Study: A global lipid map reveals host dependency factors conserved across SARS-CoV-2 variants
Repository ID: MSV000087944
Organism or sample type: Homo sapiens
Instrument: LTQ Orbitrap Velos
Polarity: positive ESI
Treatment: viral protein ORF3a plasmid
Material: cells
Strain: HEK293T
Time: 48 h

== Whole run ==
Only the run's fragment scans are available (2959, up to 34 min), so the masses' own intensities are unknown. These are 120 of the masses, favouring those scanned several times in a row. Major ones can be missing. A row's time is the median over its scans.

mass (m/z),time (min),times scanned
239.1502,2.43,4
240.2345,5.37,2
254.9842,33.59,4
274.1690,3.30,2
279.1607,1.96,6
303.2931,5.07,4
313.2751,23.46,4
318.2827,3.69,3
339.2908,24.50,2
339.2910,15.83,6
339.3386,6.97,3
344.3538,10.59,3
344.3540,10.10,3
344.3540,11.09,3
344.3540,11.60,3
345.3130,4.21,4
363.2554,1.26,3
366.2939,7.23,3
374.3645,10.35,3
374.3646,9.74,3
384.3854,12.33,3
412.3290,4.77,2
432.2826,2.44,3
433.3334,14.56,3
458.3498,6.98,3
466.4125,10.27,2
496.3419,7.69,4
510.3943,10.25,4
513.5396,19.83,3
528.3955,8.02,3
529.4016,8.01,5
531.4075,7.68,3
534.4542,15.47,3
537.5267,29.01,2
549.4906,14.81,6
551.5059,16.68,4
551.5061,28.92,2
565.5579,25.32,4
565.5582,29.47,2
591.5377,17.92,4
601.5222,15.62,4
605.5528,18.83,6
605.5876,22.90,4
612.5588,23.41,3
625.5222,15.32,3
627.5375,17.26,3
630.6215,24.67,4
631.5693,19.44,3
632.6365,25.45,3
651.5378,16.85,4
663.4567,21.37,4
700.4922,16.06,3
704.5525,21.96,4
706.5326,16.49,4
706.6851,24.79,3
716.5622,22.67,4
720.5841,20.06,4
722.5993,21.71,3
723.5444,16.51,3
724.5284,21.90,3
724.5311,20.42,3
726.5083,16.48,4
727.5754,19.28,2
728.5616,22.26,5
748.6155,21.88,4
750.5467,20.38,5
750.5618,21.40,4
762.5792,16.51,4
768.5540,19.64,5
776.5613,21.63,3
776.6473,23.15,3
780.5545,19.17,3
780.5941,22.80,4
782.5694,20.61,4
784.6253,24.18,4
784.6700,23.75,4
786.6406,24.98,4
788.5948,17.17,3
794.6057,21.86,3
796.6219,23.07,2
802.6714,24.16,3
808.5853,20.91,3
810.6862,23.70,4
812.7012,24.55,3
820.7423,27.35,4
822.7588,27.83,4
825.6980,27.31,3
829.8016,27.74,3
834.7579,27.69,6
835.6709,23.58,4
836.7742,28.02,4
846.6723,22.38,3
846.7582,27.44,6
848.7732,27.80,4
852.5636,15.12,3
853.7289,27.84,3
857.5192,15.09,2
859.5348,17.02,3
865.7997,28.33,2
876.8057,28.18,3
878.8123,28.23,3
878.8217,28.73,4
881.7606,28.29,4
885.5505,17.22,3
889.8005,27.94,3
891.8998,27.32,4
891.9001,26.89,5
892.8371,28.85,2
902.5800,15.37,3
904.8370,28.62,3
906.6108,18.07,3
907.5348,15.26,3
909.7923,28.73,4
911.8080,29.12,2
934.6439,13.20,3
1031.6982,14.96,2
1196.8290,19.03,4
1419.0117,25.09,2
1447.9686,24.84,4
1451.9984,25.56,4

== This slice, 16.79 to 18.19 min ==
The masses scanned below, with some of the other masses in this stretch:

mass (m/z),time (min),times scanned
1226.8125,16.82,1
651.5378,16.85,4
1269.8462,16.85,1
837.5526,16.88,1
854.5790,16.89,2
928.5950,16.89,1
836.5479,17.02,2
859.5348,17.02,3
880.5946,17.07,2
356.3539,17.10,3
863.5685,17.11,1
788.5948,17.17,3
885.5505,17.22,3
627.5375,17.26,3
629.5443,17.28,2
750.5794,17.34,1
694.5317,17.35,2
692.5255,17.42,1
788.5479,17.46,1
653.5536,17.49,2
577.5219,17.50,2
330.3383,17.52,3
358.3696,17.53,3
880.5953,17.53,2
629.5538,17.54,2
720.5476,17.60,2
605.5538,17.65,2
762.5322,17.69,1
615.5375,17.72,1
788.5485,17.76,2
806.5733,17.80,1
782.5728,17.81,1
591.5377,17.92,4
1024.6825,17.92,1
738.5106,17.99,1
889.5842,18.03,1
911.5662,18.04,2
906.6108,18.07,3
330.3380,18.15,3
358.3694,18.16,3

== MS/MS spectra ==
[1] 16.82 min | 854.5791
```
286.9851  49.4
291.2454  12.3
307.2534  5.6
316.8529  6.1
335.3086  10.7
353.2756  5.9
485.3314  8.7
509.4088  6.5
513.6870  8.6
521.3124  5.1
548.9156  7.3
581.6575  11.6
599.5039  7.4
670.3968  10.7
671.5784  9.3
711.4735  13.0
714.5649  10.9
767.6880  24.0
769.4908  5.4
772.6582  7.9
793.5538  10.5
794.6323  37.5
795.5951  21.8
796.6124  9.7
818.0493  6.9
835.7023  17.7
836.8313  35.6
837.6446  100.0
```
Best ion formula, uncertain: C43H85NO13P+. Some main peaks are unassigned, so the spectrum may be mixed.

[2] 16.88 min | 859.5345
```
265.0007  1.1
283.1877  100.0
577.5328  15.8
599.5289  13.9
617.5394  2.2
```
Best ion formula, uncertain: C43H81NaO13P+. A better scan would help confirm this.

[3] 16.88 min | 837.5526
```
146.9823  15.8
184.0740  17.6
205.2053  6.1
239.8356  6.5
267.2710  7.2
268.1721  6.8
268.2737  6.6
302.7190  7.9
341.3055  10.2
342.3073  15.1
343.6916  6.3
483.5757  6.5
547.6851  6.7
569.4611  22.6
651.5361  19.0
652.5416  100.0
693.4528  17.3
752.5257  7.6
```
Best ion formula, uncertain: C46H79NO10P+. The selected precursor is its M+1 isotope peak.

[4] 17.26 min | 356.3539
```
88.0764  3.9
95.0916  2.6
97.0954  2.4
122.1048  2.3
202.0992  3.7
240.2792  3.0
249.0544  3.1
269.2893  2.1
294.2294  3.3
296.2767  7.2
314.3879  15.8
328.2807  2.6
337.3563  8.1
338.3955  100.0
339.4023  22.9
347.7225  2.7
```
Best ion formula, uncertain: C22H46NO2+. Some main peaks are unassigned, so the spectrum may be mixed.

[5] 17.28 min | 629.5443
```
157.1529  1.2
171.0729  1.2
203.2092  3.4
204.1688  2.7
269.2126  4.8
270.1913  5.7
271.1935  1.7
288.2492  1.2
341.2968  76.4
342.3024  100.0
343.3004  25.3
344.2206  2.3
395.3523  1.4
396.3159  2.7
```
Best ion formula, uncertain: C41H71O4+. The selected precursor is its M+2 isotope peak.

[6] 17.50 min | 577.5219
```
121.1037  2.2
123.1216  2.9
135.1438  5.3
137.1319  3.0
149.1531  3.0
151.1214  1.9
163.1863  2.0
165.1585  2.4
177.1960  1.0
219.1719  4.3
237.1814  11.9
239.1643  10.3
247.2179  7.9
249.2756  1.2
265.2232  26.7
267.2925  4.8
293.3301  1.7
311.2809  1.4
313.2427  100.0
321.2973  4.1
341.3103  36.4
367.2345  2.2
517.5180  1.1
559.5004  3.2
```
Best ion formula, uncertain: C37H69O4+. A better scan would help confirm this. Some main peaks are unassigned, so the spectrum may be mixed.

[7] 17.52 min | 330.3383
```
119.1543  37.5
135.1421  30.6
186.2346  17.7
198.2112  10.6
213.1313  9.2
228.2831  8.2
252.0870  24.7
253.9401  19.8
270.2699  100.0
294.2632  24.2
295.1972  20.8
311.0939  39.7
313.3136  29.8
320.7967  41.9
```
Best ion formula, uncertain: C20H44NO2+. Some main peaks are unassigned, so the spectrum may be mixed.

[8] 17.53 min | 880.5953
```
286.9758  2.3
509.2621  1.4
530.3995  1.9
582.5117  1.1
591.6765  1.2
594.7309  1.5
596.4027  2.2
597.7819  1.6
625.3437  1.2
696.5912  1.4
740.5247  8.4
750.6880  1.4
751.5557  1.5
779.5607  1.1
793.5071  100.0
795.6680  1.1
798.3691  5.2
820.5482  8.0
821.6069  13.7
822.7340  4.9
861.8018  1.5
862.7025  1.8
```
Best ion formula, uncertain: C45H87NO13P+.

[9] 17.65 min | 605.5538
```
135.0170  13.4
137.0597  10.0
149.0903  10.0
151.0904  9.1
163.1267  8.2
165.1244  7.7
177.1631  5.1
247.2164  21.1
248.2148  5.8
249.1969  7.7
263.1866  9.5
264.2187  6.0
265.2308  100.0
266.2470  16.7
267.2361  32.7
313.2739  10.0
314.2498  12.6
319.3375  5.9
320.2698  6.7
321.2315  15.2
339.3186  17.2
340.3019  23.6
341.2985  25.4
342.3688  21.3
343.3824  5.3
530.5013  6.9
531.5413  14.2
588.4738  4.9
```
Composition C39H73O4+; not identified further. A better scan would help confirm this. Some main peaks are unassigned, so the spectrum may be mixed.

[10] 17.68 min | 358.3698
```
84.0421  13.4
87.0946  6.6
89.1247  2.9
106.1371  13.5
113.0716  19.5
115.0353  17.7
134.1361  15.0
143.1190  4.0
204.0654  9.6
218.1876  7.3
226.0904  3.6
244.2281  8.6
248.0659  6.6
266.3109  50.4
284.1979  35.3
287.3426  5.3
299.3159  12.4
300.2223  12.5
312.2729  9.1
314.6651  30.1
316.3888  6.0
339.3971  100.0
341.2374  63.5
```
Best ion formula, uncertain: C22H48NO2+.

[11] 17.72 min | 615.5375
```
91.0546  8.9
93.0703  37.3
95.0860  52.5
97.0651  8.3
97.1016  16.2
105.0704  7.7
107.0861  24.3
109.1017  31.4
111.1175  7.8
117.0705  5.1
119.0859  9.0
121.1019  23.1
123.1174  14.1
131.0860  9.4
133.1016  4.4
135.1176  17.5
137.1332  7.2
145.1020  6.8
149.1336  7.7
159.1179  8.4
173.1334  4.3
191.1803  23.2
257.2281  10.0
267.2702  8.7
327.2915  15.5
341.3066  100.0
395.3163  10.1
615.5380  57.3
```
Best ion formula, uncertain: C40H71O4+. Class: Glycerolipids.
Assigned peaks:
615.5380: precursor
395.3163: C24H43O4+
341.3066: C21H41O3+
327.2915: C20H39O3+
267.2702: C18H35O+
257.2281: C19H29+
191.1803: C14H23+
173.1334: C13H17+
159.1179: C12H15+
149.1336: C11H17+
145.1020: C11H13+
137.1332: C10H17+
135.1176: C10H15+
133.1016: C10H13+
131.0860: C10H11+
123.1174: C9H15+
121.1019: C9H13+
119.0859: C9H11+
117.0705: C9H9+
111.1175: C8H15+
109.1017: C8H13+
107.0861: C8H11+
105.0704: C8H9+
97.1016: C7H13+
97.0651: C6H9O+
95.0860: C7H11+
93.0703: C7H9+
91.0546: C7H7+

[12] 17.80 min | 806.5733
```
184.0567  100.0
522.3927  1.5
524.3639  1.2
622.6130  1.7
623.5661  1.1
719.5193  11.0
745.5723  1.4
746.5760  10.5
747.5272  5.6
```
Best ion formula, uncertain: C46H81NO8P+.

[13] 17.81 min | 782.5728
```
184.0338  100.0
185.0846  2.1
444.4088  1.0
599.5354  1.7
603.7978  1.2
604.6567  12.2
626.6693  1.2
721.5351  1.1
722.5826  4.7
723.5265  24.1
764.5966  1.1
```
Best ion formula, uncertain: C44H81NO8P+. A better scan would help confirm this.

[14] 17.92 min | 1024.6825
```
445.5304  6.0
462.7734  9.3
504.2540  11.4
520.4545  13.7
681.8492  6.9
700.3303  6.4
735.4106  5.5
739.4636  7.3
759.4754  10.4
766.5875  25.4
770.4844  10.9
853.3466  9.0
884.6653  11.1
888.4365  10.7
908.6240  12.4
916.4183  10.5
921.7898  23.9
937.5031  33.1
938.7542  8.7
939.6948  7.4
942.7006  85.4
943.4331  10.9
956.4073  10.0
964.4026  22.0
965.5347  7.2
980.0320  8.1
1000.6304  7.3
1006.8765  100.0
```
Best ion formula, uncertain: C52H98NO18+. A better scan would help confirm this. Some main peaks are unassigned, so the spectrum may be mixed.

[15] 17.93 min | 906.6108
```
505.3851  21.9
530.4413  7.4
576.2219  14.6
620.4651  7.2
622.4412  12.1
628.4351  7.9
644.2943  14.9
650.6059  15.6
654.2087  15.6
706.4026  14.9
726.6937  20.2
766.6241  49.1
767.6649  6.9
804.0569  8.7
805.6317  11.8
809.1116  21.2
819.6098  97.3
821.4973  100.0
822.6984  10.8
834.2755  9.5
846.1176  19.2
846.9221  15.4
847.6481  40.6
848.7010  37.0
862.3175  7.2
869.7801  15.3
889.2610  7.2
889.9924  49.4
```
Best ion formula, uncertain: C47H89NO13P+.

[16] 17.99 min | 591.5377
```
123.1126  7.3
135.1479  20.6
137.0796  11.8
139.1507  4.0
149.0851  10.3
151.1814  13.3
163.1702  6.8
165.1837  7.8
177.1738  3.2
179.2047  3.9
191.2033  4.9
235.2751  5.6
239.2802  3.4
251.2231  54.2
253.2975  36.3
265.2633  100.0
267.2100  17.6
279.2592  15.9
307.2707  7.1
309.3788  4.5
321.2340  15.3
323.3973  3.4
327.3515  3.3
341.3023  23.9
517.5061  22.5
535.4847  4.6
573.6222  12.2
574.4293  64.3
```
Best ion formula, uncertain: C38H71O4+. A better scan would help confirm this. Some main peaks are unassigned, so the spectrum may be mixed.

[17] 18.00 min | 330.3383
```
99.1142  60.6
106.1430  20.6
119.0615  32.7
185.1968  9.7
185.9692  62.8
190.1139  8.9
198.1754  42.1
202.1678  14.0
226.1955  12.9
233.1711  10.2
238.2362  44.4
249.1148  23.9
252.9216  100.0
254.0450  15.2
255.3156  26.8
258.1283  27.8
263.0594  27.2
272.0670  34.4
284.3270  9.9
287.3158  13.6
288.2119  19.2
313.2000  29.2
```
Best ion formula, uncertain: C20H44NO2+. Some main peaks are unassigned, so the spectrum may be mixed.

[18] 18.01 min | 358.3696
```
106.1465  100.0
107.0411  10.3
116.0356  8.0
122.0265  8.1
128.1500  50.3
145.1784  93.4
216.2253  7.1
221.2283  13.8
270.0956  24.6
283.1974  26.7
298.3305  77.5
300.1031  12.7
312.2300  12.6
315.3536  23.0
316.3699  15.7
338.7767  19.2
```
Best ion formula, uncertain: C22H48NO2+.

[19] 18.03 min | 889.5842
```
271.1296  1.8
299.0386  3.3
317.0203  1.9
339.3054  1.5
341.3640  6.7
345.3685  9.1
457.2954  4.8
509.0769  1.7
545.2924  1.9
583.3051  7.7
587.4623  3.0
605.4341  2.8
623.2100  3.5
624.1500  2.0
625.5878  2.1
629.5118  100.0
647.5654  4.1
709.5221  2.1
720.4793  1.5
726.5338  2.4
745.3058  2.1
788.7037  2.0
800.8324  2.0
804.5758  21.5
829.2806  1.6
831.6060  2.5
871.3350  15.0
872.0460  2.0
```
Best ion formula, uncertain: C47H86O13P+. A better scan would help confirm this.

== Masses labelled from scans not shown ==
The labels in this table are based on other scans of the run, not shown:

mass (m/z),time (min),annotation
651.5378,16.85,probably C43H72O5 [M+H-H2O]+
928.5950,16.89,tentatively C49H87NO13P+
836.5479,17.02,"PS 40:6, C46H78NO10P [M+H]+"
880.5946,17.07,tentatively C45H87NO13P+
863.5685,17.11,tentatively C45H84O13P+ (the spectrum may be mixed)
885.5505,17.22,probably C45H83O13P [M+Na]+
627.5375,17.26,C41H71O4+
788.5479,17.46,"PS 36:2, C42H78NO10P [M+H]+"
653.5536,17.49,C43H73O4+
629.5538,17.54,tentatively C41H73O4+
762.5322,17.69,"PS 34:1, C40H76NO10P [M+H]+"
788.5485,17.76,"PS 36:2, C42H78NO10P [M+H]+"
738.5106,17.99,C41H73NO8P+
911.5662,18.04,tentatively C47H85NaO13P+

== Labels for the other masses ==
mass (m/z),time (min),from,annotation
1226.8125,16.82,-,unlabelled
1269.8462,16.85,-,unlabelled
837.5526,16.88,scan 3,perhaps an isotope peak of C46H79NO10P+
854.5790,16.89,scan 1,tentatively C43H85NO13P+ (the spectrum may be mixed)
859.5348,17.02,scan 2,tentatively C43H81NaO13P+
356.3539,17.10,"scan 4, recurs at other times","tentatively C22H46NO2+ (the spectrum may be mixed) (perhaps background, or a peak's tail)"
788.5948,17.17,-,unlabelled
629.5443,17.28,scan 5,perhaps an isotope peak of C41H71O4+
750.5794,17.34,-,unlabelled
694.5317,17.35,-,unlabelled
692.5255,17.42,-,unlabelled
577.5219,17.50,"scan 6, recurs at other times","tentatively C37H69O4+ (the spectrum may be mixed) (perhaps background, or a peak's tail)"
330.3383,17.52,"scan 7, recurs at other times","tentatively C20H44NO2+ (the spectrum may be mixed) (perhaps background, or a peak's tail)"
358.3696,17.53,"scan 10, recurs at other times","tentatively C22H48NO2+ (perhaps background, or a peak's tail)"
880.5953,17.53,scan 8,tentatively C45H87NO13P+
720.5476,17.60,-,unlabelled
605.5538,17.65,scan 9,probably C39H73O4+ (the spectrum may be mixed)
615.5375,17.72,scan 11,tentatively C40H71O4+
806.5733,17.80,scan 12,tentatively C46H81NO8P+
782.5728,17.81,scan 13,tentatively C44H81NO8P+
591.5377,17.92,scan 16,tentatively C38H71O4+ (the spectrum may be mixed)
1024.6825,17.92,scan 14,tentatively C52H98NO18+ (the spectrum may be mixed)
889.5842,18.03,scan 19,tentatively C47H86O13P+
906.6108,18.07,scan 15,tentatively C47H89NO13P+
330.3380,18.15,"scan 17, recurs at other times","tentatively C20H44NO2+ (the spectrum may be mixed) (perhaps background, or a peak's tail)"
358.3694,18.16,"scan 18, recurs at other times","tentatively C22H48NO2+ (perhaps background, or a peak's tail)"